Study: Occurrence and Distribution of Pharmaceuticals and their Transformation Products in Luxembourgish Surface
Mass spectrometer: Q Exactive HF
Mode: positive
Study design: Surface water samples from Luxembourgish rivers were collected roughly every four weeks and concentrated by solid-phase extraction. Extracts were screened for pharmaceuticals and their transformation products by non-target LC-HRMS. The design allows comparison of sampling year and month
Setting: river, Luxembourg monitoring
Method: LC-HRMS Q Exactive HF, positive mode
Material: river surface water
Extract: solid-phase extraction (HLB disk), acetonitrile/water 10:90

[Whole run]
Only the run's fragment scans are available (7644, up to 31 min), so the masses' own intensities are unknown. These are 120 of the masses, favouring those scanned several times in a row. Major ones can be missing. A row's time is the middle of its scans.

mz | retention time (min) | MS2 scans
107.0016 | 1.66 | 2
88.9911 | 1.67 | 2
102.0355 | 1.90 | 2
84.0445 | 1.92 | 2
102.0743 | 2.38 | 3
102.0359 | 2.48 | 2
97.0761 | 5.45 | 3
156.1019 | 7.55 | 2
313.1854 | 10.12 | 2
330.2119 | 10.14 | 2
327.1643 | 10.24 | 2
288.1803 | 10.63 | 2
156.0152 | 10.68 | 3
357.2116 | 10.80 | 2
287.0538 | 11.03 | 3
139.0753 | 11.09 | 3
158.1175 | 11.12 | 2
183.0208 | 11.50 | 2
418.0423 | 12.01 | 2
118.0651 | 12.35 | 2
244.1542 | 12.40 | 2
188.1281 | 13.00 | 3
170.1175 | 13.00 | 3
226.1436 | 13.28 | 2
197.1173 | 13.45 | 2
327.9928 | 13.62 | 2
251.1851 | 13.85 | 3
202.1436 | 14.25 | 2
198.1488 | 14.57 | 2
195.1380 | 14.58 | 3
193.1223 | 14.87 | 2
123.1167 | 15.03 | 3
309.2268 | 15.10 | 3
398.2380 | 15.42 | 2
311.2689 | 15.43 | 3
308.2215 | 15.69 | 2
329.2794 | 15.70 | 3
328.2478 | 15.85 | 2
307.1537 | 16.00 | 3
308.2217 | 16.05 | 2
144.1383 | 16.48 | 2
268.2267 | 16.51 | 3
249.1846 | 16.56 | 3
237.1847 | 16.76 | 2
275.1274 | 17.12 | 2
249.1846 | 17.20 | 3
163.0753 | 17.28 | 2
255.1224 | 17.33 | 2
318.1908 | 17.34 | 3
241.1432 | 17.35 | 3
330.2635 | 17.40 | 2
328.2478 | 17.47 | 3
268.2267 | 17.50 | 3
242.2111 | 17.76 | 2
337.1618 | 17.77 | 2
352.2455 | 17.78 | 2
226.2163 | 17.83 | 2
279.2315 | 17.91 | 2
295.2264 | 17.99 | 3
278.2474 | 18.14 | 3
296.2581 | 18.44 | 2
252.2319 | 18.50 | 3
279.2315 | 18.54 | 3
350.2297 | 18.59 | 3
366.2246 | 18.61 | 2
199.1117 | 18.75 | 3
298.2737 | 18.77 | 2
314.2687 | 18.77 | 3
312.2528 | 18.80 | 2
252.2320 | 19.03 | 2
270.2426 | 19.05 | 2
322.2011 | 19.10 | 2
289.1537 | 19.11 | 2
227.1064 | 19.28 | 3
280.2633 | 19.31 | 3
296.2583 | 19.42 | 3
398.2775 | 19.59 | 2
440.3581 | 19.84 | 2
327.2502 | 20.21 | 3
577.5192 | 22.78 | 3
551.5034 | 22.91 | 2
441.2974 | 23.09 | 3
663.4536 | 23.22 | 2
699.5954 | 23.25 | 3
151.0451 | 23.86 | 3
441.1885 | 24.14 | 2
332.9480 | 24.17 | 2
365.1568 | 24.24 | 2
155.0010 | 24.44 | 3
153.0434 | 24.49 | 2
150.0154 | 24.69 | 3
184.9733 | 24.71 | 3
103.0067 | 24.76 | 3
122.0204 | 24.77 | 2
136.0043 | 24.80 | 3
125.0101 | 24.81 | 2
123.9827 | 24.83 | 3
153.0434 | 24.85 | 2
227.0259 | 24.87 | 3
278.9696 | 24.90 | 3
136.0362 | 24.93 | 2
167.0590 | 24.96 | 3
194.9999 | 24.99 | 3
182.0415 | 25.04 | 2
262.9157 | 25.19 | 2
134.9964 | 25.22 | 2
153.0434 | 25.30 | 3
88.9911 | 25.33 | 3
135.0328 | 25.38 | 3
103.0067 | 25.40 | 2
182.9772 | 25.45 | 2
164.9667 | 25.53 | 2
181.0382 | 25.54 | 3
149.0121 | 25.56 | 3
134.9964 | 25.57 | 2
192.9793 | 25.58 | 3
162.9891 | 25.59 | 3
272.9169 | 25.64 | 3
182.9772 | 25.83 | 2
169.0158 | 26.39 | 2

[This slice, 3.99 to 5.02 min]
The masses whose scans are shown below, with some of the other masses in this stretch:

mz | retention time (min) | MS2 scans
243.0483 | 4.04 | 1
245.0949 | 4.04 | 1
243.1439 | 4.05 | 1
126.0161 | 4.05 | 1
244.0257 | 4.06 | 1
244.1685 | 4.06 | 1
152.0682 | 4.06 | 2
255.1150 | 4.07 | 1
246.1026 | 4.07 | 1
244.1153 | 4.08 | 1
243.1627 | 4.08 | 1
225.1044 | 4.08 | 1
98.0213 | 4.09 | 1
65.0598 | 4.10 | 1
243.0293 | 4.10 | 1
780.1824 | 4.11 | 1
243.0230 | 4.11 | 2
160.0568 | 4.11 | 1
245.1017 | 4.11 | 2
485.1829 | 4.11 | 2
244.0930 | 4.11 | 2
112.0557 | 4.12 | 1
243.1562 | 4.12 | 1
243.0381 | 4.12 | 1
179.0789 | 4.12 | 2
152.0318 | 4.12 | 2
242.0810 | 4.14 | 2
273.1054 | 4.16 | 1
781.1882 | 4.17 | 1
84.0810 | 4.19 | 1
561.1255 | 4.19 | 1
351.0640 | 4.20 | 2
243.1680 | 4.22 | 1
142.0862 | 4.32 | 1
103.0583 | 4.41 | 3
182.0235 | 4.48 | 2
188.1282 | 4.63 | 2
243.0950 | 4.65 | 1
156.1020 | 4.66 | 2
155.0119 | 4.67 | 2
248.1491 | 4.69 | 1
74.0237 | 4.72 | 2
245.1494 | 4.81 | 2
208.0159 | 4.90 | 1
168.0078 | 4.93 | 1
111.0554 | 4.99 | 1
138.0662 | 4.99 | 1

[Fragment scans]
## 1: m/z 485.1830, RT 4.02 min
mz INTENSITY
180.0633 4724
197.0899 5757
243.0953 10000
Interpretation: Tentative composition C16H27F6N4O6+.
Peak formulas, by exact mass:
180.0633 C7H9F3NO+
197.0899 C7H12F3N2O+

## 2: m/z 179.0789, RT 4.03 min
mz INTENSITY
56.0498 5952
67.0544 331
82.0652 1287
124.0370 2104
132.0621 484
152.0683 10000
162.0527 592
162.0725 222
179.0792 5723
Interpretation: Precursor loses HCN to 152.0683. By mass alone: 82.0652 C5H8N+, 56.0498 C3H6N+. Formula candidates: C7H12N2NaO2+ 0.13. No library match.

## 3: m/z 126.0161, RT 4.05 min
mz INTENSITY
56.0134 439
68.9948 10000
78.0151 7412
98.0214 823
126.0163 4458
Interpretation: Tentatively 2,2,2-trifluoro-N-methylideneacetamide, C=NC(=O)C(F)(F)F (C3H2F3NO, [M+H]+).
Possible structures for C3H2F3NO [M+H]+ (probability):
2,2,2-trifluoro-N-methylideneacetamide, C=NC(=O)C(F)(F)F: 52%
something else: 48%
Peak formulas, by exact mass:
56.0134 C2H2NO+
68.9948 CF3+
78.0151 C2H2F2N+
98.0214 C2H3F3N+
126.0163 C3H3F3NO+ precursor

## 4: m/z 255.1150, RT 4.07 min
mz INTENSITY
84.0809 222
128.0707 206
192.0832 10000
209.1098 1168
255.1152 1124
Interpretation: C9H17F2N2O4+; most likely C9H16F2N2O4 as [M+H]+. No structure assigned.
Possible structures for C9H16F2N2O4 [M+H]+ (probability):
NC(CCCCNCC(F)(F)C(=O)O)C(=O)O (in silico): 12%
NC(CCCCC(N)(C(=O)O)C(F)F)C(=O)O (in silico): 4%
something else: 84%
Peak formulas, by exact mass:
192.0832 C8H12F2NO2+
209.1098 C8H15F2N2O2+
255.1152 C9H17F2N2O4+ precursor

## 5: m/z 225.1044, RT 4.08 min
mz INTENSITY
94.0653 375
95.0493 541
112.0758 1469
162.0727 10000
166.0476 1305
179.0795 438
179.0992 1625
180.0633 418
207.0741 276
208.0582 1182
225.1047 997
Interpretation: Precursor loses CH2O2 to 179.0992. By mass alone: 112.0758 C6H10NO+, 95.0493 C6H7O+. No formula scored well. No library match.

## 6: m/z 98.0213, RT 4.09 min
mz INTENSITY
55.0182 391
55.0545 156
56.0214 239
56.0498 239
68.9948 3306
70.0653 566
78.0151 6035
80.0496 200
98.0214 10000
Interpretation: Precursor loses HF to 78.0151. No formula scored well. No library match.

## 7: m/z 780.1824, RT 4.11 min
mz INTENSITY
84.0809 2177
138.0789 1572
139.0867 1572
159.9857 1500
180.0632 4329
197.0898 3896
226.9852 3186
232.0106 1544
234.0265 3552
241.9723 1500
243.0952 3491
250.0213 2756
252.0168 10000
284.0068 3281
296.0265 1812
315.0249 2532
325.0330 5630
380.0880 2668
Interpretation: By mass alone: 139.0867 C7H11N2O+, 84.0809 C5H10N+. Possible markers: 84.0809 (lysine or pipecolate immonium). No formula scored well. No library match.

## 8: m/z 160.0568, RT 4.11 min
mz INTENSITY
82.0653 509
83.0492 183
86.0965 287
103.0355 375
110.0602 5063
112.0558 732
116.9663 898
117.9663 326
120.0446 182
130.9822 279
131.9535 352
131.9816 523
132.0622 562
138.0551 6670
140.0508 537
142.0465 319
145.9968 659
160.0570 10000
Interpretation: No formula scored well. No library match.

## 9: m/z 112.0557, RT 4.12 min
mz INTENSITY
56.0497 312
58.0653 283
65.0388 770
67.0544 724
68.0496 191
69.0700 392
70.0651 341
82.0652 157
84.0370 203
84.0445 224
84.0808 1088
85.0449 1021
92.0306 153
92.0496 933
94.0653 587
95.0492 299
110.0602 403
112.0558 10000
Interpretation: C6H7FN+; most likely C6H6FN as [M+H]+. No structure assigned.

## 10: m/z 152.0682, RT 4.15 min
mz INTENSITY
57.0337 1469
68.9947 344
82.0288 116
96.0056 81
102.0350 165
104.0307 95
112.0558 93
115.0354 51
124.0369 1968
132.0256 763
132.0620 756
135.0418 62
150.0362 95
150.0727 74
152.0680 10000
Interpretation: The ion is C6H11NNaO2+. Another ion of the same compound would help confirm this.
Peak formulas, by exact mass:
57.0337 C3H5O+
68.9947 CH2NaO2+
82.0288 C4H4NO+
96.0056 C2H3NNaO2+
124.0369 C4H7NNaO2+
152.0680 C6H11NNaO2+ precursor

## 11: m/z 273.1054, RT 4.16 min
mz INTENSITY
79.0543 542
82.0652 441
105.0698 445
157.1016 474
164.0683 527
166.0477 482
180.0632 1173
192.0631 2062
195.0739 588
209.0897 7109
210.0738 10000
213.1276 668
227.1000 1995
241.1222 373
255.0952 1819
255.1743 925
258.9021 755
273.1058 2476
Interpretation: Precursor loses H2O to 255.0952, CH2O2 to 227.1000, CH2O2 + H2O to 209.0897. Formula candidates: C9H18N2NaO6+ 0.65. If right, neutral C9H18N2O6, [M+Na]+. Assuming C9H18N2NaO6+: peaks explained: 255.0952 C9H16N2NaO5+, 227.1000 C8H16N2NaO4+, 210.0738 C8H13NNaO4+, 209.0897 C8H14N2NaO3+, 195.0739 C7H12N2NaO3+, 180.0632 C7H11NNaO3+, 166.0477 C6H9NNaO3+, 164.0683 C7H11NNaO2+, 105.0698 C8H9+, 82.0652 C5H8N+, 79.0543 C6H7+. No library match.

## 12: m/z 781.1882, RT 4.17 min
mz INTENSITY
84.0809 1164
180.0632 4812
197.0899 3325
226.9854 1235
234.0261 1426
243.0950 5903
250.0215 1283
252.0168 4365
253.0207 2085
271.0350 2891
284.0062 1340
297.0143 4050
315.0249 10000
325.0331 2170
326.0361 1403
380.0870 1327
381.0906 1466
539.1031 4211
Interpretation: By mass alone: 84.0809 C5H10N+. No formula scored well. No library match.

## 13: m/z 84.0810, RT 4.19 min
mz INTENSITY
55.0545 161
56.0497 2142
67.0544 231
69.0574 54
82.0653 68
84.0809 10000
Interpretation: The ion is C5H10N+.
Possible structures (probability):
Prolinol, OCC1CCCN1 as [M+H-H2O]+: 14%
piperidin-3-ol, OC1CCCNC1 as [M+H-H2O]+: 10%
Tetrahydropyridine, C1=CNCCC1 as [M+H]+: 5%
something else: 71%
Peak formulas, by exact mass:
55.0545 C4H7+
56.0497 C3H6N+
67.0544 C5H7+
84.0809 C5H10N+ precursor

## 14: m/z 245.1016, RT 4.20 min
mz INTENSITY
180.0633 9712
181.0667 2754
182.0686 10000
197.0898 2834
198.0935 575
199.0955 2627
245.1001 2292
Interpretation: Tentative composition C8H14F3N2O3+. The selected precursor is its M+2 isotope peak.

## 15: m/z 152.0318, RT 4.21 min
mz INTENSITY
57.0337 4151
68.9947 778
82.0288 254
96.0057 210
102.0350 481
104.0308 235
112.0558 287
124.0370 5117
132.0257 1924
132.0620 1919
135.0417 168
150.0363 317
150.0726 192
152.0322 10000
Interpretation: The ion is C5H7NNaO3+. Another ion of the same compound would help confirm this.
Peak formulas, by exact mass:
57.0337 C3H5O+
68.9947 CH2NaO2+
82.0288 C4H4NO+
96.0057 C2H3NNaO2+
124.0370 C4H7NNaO2+
152.0322 C5H7NNaO3+ precursor

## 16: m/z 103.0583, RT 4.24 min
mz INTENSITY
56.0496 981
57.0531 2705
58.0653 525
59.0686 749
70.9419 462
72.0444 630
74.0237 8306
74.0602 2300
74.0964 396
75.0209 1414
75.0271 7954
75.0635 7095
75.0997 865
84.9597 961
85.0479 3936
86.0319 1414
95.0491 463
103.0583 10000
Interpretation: The ion is C4H8NO2+. The selected precursor is its M+1 isotope peak.

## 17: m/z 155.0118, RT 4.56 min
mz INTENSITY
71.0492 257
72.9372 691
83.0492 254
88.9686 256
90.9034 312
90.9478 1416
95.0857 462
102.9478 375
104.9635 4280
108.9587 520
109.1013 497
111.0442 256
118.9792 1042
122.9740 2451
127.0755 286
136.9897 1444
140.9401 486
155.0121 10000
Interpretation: Reads as iron adduct ion (FeCH11N2O3+).

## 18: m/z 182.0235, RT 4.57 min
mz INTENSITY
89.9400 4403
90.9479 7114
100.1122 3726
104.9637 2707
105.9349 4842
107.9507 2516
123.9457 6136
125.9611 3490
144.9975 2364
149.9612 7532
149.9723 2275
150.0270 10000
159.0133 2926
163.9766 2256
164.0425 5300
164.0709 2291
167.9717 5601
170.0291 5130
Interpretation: Reads as iron adduct ion (FeC4H14O4+).

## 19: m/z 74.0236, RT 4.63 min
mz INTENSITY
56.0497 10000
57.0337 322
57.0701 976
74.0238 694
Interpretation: The ion is C2H4NO2+. May be an in-source fragment.

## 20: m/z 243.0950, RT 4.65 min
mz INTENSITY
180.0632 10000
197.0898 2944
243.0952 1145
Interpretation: Tentatively N(6)-trifluoroacetyl-lysine, NC(CCCCNC(=O)C(F)(F)F)C(=O)O (C8H13F3N2O3, [M+H]+).
Possible structures for C8H13F3N2O3 [M+H]+ (probability):
N(6)-trifluoroacetyl-lysine, NC(CCCCNC(=O)C(F)(F)F)C(=O)O: 64%
something else: 36%
Peak formulas, by exact mass:
180.0632 C7H9F3NO+
197.0898 C7H12F3N2O+
243.0952 C8H14F3N2O3+ precursor

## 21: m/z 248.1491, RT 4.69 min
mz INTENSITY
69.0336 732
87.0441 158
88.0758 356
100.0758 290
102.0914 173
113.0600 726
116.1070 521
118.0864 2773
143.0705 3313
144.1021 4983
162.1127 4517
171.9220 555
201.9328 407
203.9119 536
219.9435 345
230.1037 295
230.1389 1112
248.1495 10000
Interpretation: Tentatively C=C(C)C(=O)OCC(O)CN(CCO)CCO or a related isomer (C11H21NO5, [M+H]+).
Possible structures for C11H21NO5 [M+H]+ (probability):
C=C(C)C(=O)OCC(O)CN(CCO)CCO: 39%
something else: 61%
Peak formulas, by exact mass:
69.0336 C4H5O+
88.0758 C4H10NO+
100.0758 C5H10NO+
113.0600 C6H9O2+
116.1070 C6H14NO+
118.0864 C5H12NO2+
143.0705 C7H11O3+
144.1021 C7H14NO2+
162.1127 C7H16NO3+
230.1389 C11H20NO4+
248.1495 C11H22NO5+ precursor

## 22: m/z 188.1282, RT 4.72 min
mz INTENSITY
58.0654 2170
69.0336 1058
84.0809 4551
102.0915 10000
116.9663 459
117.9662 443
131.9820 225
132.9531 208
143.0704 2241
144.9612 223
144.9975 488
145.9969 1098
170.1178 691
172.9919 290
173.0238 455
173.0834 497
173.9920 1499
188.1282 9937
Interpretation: C9H18NO3+; most likely C9H17NO3 as [M+H]+. No structure assigned.
Peak formulas, by exact mass:
58.0654 C3H8N+
69.0336 C4H5O+
84.0809 C5H10N+
102.0915 C5H12NO+
143.0704 C7H11O3+
170.1178 C9H16NO2+
188.1282 C9H18NO3+ precursor

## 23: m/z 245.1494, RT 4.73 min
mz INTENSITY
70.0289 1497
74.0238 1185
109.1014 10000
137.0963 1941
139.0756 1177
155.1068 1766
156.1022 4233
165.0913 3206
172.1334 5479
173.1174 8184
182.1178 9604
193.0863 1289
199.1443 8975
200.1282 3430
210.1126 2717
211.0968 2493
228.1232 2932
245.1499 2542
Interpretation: C11H21N2O4+; most likely C11H20N2O4 as [M+H]+. No structure assigned.
Peak formulas, by exact mass:
70.0289 C3H4NO+
74.0238 C2H4NO2+
109.1014 C8H13+
137.0963 C9H13O+
139.0756 C8H11O2+
155.1068 C9H15O2+
156.1022 C8H14NO2+
165.0913 C10H13O2+
172.1334 C9H18NO2+
173.1174 C9H17O3+
182.1178 C10H16NO2+
199.1443 C10H19N2O2+
200.1282 C10H18NO3+
210.1126 C11H16NO3+
228.1232 C11H18NO4+
245.1499 C11H21N2O4+ precursor

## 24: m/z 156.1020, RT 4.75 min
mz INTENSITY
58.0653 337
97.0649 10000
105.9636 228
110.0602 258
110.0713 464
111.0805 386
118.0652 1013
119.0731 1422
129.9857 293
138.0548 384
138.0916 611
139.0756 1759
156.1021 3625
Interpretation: The ion is C8H14NO2+.
Peak formulas, by exact mass:
97.0649 C6H9O+
119.0731 C8H9N+•
138.0916 C8H12NO+
139.0756 C8H11O2+
156.1021 C8H14NO2+ precursor

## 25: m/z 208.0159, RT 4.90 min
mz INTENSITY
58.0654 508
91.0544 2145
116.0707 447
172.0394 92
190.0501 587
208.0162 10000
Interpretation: Tentative composition C10H7ClNO2+.
Peak formulas, by exact mass:
91.0544 C7H7+
172.0394 C10H6NO2+
208.0162 C10H7ClNO2+ precursor

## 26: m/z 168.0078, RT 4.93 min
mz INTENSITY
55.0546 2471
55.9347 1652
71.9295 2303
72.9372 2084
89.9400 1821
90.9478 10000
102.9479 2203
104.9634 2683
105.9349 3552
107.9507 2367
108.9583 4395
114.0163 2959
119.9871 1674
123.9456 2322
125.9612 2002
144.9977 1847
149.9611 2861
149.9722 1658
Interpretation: Likely inorganic or metal-containing ion.

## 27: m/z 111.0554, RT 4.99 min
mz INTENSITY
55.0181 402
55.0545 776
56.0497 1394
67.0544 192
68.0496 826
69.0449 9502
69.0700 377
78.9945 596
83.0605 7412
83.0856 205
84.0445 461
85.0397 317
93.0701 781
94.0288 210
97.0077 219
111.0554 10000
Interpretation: The ion is C5H7N2O+.
Peak formulas, by exact mass:
55.0181 C3H3O+
55.0545 C4H7+
56.0497 C3H6N+
68.0496 C4H6N+
69.0449 C3H5N2+
83.0605 C4H7N2+
84.0445 C4H6NO+
111.0554 C5H7N2O+ precursor

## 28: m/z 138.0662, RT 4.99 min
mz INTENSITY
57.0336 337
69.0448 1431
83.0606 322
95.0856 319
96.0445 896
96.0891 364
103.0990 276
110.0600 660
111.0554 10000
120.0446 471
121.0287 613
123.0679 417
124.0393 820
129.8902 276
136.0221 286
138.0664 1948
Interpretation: The ion is C6H8N3O+.
Peak formulas, by exact mass:
69.0448 C3H5N2+
96.0445 C5H6NO+
111.0554 C5H7N2O+
138.0664 C6H8N3O+ precursor

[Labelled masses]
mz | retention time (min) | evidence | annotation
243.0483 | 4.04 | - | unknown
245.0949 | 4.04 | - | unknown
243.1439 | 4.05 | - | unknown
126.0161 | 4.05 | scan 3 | tentatively 2,2,2-trifluoro-N-methylideneacetamide, C3H2F3NO [M+H]+
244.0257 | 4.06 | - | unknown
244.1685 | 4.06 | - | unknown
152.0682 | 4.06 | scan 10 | probably C6H11NNaO2+
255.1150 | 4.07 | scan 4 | probably C9H16F2N2O4 [M+H]+
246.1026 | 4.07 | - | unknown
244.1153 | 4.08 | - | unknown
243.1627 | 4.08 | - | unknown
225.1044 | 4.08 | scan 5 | unknown
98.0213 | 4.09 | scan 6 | unknown
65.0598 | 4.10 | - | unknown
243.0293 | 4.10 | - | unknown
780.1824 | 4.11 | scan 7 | unknown
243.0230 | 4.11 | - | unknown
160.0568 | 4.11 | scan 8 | unknown
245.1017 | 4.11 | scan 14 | perhaps an isotope peak of C8H14F3N2O3+
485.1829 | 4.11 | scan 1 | tentatively C16H27F6N4O6+
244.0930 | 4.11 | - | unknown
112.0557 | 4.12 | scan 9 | probably C6H6FN [M+H]+
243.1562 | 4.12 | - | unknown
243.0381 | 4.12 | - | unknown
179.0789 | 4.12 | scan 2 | unknown
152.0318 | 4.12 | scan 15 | probably C5H7NNaO3+
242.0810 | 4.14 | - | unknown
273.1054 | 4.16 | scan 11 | unknown
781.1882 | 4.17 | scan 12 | unknown
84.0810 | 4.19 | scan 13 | C5H10N+
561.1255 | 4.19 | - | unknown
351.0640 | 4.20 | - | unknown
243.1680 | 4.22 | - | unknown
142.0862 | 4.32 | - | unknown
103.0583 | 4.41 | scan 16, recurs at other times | perhaps an isotope peak of C4H8NO2+ (perhaps background, or a peak's tail)
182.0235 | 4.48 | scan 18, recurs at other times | probably an iron adduct ion (perhaps background, or a peak's tail)
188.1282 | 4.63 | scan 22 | probably C9H17NO3 [M+H]+
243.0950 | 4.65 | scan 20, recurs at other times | tentatively N(6)-trifluoroacetyl-lysine, C8H13F3N2O3 [M+H]+ (perhaps background, or a peak's tail)
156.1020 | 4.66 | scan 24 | C8H14NO2+
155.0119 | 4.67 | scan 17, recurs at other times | probably an iron adduct ion (perhaps background, or a peak's tail)
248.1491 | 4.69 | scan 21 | tentatively C=C(C)C(=O)OCC(O)CN(CCO)CCO or an isomer, C11H21NO5 [M+H]+
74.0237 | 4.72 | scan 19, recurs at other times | probably C2H4NO2+ (perhaps background, or a peak's tail)
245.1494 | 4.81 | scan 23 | probably C11H20N2O4 [M+H]+
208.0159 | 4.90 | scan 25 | tentatively C10H7ClNO2+
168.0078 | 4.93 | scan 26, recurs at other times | probably an inorganic or metal-containing ion (perhaps background, or a peak's tail)
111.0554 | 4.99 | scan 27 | C5H7N2O+
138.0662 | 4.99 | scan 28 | C6H8N3O+